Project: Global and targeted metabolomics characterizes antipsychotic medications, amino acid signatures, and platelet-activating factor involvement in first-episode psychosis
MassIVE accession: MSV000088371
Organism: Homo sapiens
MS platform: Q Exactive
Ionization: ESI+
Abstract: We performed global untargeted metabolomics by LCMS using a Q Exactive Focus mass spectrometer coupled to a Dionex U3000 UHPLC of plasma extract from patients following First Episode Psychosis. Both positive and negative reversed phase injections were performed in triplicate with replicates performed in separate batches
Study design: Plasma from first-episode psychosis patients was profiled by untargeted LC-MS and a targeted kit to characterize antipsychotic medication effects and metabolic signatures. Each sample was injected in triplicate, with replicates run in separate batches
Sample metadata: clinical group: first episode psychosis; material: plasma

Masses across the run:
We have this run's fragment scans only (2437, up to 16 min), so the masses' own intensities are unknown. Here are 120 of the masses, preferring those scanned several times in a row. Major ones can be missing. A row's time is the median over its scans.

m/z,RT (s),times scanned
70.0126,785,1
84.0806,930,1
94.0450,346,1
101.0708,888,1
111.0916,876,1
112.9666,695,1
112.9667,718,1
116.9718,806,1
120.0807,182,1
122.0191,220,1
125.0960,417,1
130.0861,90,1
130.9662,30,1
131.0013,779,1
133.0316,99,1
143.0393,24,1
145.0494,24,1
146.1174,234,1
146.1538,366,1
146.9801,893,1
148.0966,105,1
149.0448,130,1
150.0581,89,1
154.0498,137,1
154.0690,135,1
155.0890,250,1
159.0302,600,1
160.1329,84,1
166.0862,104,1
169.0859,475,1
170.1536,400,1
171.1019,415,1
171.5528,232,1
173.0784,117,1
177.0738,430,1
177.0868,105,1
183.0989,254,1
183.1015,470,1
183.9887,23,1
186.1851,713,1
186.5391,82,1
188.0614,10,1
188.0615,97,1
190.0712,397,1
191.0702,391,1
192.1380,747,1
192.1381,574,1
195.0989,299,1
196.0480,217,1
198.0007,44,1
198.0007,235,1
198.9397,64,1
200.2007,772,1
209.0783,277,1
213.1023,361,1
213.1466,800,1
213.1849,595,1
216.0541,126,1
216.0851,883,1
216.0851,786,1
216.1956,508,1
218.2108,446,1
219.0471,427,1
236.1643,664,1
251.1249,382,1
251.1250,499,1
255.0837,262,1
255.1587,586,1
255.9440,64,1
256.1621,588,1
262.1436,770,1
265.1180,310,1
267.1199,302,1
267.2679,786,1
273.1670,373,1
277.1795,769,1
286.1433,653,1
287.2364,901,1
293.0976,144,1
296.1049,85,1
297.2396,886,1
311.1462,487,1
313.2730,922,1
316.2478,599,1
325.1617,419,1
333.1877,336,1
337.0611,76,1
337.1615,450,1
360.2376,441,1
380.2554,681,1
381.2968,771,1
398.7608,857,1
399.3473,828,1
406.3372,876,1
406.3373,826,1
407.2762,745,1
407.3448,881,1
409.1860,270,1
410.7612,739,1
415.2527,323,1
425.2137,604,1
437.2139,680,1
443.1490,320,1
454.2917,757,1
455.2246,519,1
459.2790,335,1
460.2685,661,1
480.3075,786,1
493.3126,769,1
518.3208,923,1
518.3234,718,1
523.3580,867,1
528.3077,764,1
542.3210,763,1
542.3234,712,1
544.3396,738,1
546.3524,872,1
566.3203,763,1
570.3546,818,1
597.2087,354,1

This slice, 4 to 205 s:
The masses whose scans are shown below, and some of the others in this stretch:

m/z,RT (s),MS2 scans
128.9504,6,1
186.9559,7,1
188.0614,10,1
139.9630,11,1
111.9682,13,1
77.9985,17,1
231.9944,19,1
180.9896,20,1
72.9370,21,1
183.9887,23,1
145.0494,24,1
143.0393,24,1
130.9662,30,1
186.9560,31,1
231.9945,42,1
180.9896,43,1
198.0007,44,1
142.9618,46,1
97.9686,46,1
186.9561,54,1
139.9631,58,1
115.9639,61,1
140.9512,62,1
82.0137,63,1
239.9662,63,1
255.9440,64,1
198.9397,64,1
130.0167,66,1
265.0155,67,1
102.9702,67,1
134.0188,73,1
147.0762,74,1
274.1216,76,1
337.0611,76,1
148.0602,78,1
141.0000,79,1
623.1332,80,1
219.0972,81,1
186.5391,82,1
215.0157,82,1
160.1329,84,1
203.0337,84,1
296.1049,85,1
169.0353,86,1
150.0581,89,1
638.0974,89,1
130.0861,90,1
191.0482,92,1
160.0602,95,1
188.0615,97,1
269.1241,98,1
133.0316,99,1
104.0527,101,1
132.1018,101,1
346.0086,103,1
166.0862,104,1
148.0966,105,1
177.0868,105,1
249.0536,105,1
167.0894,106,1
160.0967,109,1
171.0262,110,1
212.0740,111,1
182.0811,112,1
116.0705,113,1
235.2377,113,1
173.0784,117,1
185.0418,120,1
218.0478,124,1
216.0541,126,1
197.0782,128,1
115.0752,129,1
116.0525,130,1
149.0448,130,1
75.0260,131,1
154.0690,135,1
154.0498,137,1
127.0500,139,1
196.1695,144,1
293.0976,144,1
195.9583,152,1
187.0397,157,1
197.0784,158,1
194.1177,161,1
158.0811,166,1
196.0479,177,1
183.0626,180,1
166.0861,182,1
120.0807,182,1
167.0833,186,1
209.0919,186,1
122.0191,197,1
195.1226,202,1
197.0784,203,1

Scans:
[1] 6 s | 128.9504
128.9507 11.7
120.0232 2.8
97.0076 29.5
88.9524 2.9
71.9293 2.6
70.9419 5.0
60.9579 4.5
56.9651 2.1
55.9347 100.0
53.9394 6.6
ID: Reads as iron adduct ion (FeC2H3NO2+). Estimated probability 0.97.

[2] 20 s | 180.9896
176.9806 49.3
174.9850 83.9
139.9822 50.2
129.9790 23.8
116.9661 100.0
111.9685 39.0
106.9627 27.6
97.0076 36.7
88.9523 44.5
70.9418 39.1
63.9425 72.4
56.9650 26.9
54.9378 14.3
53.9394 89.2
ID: Reads as inorganic or metal-containing ion. Estimated probability 0.80.

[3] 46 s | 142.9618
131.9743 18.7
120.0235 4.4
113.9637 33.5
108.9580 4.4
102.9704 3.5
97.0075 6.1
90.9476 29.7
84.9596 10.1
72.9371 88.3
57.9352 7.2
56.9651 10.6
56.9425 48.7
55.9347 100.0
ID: Reads as inorganic or metal-containing ion. Estimated probability 0.80.

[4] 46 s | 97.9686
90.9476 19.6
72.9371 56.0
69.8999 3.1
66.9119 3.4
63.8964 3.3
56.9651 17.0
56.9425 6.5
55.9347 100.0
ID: Reads as inorganic or metal-containing ion. Estimated probability 0.80.

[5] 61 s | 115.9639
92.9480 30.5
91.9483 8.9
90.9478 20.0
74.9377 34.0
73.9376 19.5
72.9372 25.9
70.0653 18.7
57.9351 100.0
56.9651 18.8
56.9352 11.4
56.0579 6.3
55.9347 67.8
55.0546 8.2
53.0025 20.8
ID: No confident match or formula.

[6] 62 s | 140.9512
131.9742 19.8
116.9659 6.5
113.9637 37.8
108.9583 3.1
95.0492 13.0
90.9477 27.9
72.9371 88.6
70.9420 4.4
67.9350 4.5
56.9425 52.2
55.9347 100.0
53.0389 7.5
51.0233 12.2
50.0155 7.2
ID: Reads as inorganic or metal-containing ion. Estimated probability 0.80.

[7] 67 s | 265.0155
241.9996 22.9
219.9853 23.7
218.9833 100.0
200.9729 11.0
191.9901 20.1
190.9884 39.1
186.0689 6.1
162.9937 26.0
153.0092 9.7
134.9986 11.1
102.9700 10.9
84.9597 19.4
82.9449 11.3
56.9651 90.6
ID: Reads as metal adduct ion. Estimated probability 0.56.

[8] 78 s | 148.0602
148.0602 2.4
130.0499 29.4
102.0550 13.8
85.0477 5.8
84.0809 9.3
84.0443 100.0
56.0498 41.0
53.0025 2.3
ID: Peaks explained: 84.0443 C4H6NO+, 56.0498 C3H6N+. Best structure, with high confidence: glutamic acid, NC(CCC(=O)O)C(=O)O (C5H9NO4, [M+H]+). Estimated probability 0.92. Likely class: Carboxylic acids and derivatives.
Candidates for C5H9NO4 [M+H]+, with the chance of each:
- glutamic acid, NC(CCC(=O)O)C(=O)O (0.92)
- something else (0.08)

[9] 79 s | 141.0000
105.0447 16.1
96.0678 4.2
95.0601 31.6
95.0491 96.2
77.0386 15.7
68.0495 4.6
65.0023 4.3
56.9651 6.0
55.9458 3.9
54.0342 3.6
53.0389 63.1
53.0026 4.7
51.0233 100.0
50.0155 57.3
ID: Best structure, with high confidence: Benzenesulfonic acid, O=S(=O)(O)c1ccccc1 (C6H6O3S, [M+H-H2O]+). Estimated probability 0.93.
Candidates for C6H6O3S [M+H-H2O]+, with the chance of each:
- Benzenesulfonic acid, O=S(=O)(O)c1ccccc1 (0.93)
- something else (0.07)

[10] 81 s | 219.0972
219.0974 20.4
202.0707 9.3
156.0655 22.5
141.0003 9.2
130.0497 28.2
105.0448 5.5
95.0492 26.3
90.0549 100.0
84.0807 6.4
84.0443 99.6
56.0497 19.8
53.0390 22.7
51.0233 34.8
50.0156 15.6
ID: Assigned product ions: 202.0707 C8H12NO5+, 156.0655 C7H10NO3+, 130.0497 C5H8NO3+, 90.0549 C3H8NO2+, 84.0443 C4H6NO+, 56.0497 C3H6N+. [M+H]+ of C8H14N2O5. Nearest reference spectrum Gamma-Glutamylalanine, CC(NC(=O)CCC(N)C(=O)O)C(=O)O; the fit is partial, so an isomer is as likely. Belongs to Organic acids and derivatives > Carboxylic acids and derivatives.

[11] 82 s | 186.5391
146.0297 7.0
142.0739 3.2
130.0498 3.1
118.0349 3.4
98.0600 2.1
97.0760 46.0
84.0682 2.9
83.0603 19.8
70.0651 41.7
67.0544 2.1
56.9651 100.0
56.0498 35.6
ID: No confident match or formula.

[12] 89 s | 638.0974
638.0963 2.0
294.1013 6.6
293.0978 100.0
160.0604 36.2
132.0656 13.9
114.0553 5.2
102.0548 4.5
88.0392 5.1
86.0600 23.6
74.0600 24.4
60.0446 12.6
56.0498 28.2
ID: Small ions: 132.0656 C5H10NO3+, 86.0600 C4H8NO+, 74.0600 C3H8NO+, 60.0446 C2H6NO+, 56.0498 C3H6N+.

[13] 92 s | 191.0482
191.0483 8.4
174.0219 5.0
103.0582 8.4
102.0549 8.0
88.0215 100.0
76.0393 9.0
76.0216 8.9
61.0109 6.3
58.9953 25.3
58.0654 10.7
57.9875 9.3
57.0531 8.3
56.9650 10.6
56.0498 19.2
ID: Assigned product ions: 88.0215 C3H6NS+, 58.9953 C2H3S+, 56.0498 C3H6N+. Likely formula C6H10N2O3S ([M+H]+, ion C6H11N2O3S+). Estimated probability 0.95. Likely class: Carboxylic acids and derivatives.
Candidates for C6H10N2O3S [M+H]+, with the chance of each:
- 2-[[(4R)-1,3-thiazolidine-4-carbonyl]amino]acetic acid, O=C(O)CNC(=O)C1CSCN1 (in silico) (0.22)
- something else (0.78)

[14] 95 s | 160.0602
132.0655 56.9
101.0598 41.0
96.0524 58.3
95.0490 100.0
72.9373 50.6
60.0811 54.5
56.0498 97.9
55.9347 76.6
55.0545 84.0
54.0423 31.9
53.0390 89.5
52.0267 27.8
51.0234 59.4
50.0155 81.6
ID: The ion is C6H10NO4+. Estimated probability 0.98.
Candidates, with the chance of each:
- 2-(2-oxomorpholin-4-yl)acetic acid, O=C(O)CN1CCOC(=O)C1 as [M+H]+ (0.06)
- N-(2-hydroxyethyl)iminodiacetic acid, O=C(O)CN(CCO)CC(=O)O as [M+H-H2O]+ (0.05)
- something else (0.89)

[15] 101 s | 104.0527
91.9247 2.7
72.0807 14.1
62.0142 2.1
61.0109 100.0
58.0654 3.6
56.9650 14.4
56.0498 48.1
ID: Fragment formulas: 72.0807 C4H10N+, 61.0109 C2H5S+, 56.0498 C3H6N+. Likely formula C4H9NS ([M+H]+, ion C4H10NS+). Estimated probability 0.92.
Candidates for C4H9NS [M+H]+, with the chance of each:
- CSCCC=N (in silico) (0.17)
- 1-(methylsulfanylmethyl)aziridine, CSCN1CC1 (0.10)
- N-(methylsulfanylmethyl)ethenamine, C=CNCSC (0.05)
- something else (0.68)

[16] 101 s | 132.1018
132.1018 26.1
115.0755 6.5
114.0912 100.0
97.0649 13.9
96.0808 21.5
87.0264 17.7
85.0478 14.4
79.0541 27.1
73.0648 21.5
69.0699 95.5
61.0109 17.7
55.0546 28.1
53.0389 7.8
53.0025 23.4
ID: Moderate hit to Aminocaproic acid, NCCCCCC(=O)O; C6H13NO2 as [M+H]+. The formula is firmer than the structure.

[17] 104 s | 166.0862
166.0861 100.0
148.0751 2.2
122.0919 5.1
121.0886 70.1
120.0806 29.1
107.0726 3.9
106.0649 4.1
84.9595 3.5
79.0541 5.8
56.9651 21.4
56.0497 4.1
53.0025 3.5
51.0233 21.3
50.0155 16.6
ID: Likely formula C9H11NO2 ([M+H]+, ion C9H12NO2+). Estimated probability 0.92.

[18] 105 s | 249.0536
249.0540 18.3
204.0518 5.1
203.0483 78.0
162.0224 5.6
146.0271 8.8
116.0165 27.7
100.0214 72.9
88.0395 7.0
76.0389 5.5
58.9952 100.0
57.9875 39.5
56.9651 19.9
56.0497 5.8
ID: Assigned product ions: 203.0483 C7H11N2O3S+, 146.0271 C5H8NO2S+, 116.0165 C4H6NOS+, 100.0214 C4H6NS+, 88.0395 C3H6NO2+, 58.9952 C2H3S+. Likely formula C8H12N2O5S ([M+H]+, ion C8H13N2O5S+). Estimated probability 0.99. Likely class: Carboxylic acids and derivatives.
Candidates for C8H12N2O5S [M+H]+, with the chance of each:
- O=C(O)CNC(=O)C1CSCC(C(=O)O)N1 (in silico) (0.09)
- CC1(C(=O)O)NC(C(=O)NCC(=O)O)CS1 (in silico) (0.08)
- something else (0.83)

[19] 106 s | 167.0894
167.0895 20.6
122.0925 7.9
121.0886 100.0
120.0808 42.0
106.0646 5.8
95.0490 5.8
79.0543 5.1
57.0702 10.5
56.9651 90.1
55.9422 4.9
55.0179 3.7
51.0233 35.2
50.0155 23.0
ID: Likely formula C9H11NO2 ([M+H]+, ion C9H12NO2+). Estimated probability 0.83. Likely class: Pyridines and derivatives. The selected precursor is its M+1 isotope peak.

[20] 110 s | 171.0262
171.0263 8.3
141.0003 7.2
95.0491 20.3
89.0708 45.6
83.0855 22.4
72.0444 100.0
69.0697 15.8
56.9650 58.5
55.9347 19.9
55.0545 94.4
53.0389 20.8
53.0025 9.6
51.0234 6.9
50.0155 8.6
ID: Tentative composition C5H8NaO5+. Another ion of the same compound would help confirm this. Some main peaks are unassigned, so the spectrum may be mixed.

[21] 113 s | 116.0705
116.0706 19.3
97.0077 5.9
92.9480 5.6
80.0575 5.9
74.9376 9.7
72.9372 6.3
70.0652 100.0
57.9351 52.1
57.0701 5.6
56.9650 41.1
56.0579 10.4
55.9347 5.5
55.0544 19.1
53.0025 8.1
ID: Likely formula C5H9NO2 ([M+H]+, ion C5H10NO2+). Estimated probability 0.87.
Candidates for C5H9NO2 [M+H]+, with the chance of each:
- Proline, O=C(O)C1CCCN1 (0.32)
- 2-iminopentanoic acid, CCCC(=N)C(=O)O (0.04)
- something else (0.64)

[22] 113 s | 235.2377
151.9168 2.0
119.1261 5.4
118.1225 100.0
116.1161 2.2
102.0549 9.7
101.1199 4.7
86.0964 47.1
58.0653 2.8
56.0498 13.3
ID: Tentative composition C12H31N2O2+. Estimated probability 0.58.

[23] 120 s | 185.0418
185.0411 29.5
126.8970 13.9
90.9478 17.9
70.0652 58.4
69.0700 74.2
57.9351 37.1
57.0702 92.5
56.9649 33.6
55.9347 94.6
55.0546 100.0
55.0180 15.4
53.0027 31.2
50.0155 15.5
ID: Small ions: 57.0702 C4H9+, 55.0546 C4H7+, 55.0180 C3H3O+.

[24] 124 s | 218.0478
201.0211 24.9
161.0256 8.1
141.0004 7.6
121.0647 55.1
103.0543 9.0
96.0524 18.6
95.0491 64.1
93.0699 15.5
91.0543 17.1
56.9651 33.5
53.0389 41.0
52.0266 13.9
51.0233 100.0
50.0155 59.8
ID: Tentative composition C8H12NO4S+. Estimated probability 0.67.

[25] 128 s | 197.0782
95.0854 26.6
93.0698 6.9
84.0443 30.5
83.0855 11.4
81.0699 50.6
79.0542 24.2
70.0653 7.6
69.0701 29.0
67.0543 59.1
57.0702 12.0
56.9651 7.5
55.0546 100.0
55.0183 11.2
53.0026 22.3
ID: Tentative composition C8H14NaO4+. Estimated probability 0.52.
Candidates for C8H14O4 [M+Na]+, with the chance of each:
- Suberic acid, O=C(O)CCCCCCC(=O)O (0.20)
- something else (0.80)

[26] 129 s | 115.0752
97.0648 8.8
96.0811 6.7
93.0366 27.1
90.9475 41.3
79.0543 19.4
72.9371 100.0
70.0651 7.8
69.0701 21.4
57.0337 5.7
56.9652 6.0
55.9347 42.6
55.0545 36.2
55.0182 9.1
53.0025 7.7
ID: Peaks explained: 79.0543 C6H7+, 69.0701 C5H9+, 55.0545 C4H7+. Likely formula C6H10O2 ([M+H]+, ion C6H11O2+).

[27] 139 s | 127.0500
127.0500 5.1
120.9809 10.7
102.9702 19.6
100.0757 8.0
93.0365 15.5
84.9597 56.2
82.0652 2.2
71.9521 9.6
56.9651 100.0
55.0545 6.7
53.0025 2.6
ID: Tentative composition C5H7N2O2+. This spectrum alone may not be enough to confirm it. Some main peaks are unassigned, so the spectrum may be mixed.

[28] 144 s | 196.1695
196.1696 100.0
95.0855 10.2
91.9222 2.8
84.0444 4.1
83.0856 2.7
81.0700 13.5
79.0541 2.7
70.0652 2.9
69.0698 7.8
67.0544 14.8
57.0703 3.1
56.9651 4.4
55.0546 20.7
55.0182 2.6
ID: Likely formula C12H21NO ([M+H]+, ion C12H22NO+). Estimated probability 0.74.
Candidates for C12H21NO [M+H]+, with the chance of each:
- 5-[(E)-oct-1-enyl]pyrrolidin-2-one, CCCCCCC=CC1CCC(=O)N1 (0.16)
- something else (0.84)

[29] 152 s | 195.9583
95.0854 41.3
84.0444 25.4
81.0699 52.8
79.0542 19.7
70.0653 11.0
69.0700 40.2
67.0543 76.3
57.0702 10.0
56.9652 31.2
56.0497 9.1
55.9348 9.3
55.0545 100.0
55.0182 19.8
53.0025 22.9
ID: No annotation.

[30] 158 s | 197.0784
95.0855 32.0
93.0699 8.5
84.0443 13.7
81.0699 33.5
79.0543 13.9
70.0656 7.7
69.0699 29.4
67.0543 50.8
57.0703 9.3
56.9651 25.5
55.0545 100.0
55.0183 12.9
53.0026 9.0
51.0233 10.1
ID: Tentative composition C8H14NaO4+. Estimated probability 0.52.
Candidates for C8H14O4 [M+Na]+, with the chance of each:
- Suberic acid, O=C(O)CCCCCCC(=O)O (0.20)
- something else (0.80)

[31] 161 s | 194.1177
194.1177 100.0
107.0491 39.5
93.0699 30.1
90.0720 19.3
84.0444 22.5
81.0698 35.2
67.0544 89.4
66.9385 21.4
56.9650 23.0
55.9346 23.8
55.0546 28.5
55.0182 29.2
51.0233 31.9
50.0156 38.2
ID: Tentative composition C11H16NO2+. Estimated probability 0.88.

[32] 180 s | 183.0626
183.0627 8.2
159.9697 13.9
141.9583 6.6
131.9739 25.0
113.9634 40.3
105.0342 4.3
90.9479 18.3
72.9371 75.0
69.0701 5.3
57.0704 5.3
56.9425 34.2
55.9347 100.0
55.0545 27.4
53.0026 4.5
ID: The ion is C7H12NaO4+. Some main peaks are unassigned, so the spectrum may be mixed.

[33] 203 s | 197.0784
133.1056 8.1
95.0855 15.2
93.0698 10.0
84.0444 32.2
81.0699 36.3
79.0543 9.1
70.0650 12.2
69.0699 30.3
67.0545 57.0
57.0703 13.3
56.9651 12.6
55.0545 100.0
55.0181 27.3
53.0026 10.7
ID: Small ions: 81.0699 C6H9+, 69.0699 C5H9+, 67.0545 C5H7+, 55.0545 C4H7+, 55.0181 C3H3O+.

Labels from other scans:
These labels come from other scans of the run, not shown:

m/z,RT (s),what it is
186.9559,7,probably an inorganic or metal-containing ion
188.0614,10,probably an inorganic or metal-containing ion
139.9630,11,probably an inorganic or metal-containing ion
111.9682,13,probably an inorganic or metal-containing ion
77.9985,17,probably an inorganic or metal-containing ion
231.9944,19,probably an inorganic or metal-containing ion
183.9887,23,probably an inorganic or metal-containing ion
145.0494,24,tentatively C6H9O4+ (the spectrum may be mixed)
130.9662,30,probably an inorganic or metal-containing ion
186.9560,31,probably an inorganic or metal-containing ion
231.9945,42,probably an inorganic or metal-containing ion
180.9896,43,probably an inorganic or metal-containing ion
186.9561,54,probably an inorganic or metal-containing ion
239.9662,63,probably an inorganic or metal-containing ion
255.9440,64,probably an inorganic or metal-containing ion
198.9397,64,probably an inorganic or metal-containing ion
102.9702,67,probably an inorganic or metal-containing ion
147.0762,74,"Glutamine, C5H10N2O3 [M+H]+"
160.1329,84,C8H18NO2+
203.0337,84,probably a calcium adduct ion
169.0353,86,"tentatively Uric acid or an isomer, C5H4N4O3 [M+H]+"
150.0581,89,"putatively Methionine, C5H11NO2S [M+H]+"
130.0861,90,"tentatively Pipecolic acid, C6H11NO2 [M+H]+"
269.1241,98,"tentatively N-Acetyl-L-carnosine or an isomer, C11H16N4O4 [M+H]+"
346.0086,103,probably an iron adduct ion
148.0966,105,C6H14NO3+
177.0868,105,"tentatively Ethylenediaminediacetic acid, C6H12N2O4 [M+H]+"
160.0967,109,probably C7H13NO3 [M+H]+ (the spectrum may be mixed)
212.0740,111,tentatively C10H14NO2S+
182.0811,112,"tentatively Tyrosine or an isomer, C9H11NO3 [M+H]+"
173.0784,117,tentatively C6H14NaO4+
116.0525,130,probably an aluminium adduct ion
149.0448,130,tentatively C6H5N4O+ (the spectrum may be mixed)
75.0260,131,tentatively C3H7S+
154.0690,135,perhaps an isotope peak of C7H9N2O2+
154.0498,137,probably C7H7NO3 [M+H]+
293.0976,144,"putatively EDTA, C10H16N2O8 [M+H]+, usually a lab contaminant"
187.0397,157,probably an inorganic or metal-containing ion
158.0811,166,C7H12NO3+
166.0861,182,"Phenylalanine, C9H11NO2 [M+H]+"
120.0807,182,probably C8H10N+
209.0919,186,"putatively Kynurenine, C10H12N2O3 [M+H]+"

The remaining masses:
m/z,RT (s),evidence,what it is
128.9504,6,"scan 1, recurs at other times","probably an iron adduct ion (perhaps background, or a peak's tail)"
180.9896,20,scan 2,probably an inorganic or metal-containing ion
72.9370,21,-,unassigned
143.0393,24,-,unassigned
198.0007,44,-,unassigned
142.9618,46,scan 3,probably an inorganic or metal-containing ion
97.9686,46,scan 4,probably an inorganic or metal-containing ion
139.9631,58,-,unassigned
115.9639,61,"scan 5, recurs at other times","unassigned (perhaps background, or a peak's tail)"
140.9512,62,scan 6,probably an inorganic or metal-containing ion
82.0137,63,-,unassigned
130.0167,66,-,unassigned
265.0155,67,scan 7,probably a metal adduct ion
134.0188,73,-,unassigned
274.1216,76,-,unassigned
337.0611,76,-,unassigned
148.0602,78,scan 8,"glutamic acid, C5H9NO4 [M+H]+"
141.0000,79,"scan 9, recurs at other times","Benzenesulfonic acid, C6H6O3S [M+H-H2O]+, usually a lab contaminant (perhaps background, or a peak's tail)"
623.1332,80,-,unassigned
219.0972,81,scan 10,"tentatively Gamma-Glutamylalanine or an isomer, C8H14N2O5 [M+H]+"
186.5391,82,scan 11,unassigned
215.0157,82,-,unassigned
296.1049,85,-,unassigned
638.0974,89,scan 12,unassigned
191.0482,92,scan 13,probably C6H10N2O3S [M+H]+
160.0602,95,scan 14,C6H10NO4+
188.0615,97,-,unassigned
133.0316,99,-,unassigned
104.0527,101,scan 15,probably C4H9NS [M+H]+
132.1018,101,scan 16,"tentatively Aminocaproic acid or an isomer, C6H13NO2 [M+H]+"
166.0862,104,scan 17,probably C9H11NO2 [M+H]+
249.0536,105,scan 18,probably C8H12N2O5S [M+H]+
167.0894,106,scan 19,perhaps an isotope peak of C9H12NO2+
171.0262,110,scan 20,tentatively C5H8NaO5+ (the spectrum may be mixed)
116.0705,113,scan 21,probably C5H9NO2 [M+H]+
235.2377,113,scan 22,tentatively C12H31N2O2+
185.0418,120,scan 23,unassigned
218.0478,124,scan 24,tentatively C8H12NO4S+
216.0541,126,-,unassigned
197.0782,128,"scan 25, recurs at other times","tentatively C8H14NaO4+ (perhaps background, or a peak's tail)"
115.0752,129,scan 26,probably C6H10O2 [M+H]+
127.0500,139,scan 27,tentatively C5H7N2O2+ (the spectrum may be mixed)
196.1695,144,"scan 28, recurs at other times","probably C12H21NO [M+H]+ (perhaps background, or a peak's tail)"
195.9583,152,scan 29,unassigned
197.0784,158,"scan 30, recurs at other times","tentatively C8H14NaO4+ (perhaps background, or a peak's tail)"
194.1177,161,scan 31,tentatively C11H16NO2+
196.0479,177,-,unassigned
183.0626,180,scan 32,probably C7H12NaO4+ (the spectrum may be mixed)
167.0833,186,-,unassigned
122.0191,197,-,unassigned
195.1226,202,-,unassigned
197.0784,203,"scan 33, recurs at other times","unassigned (perhaps background, or a peak's tail)"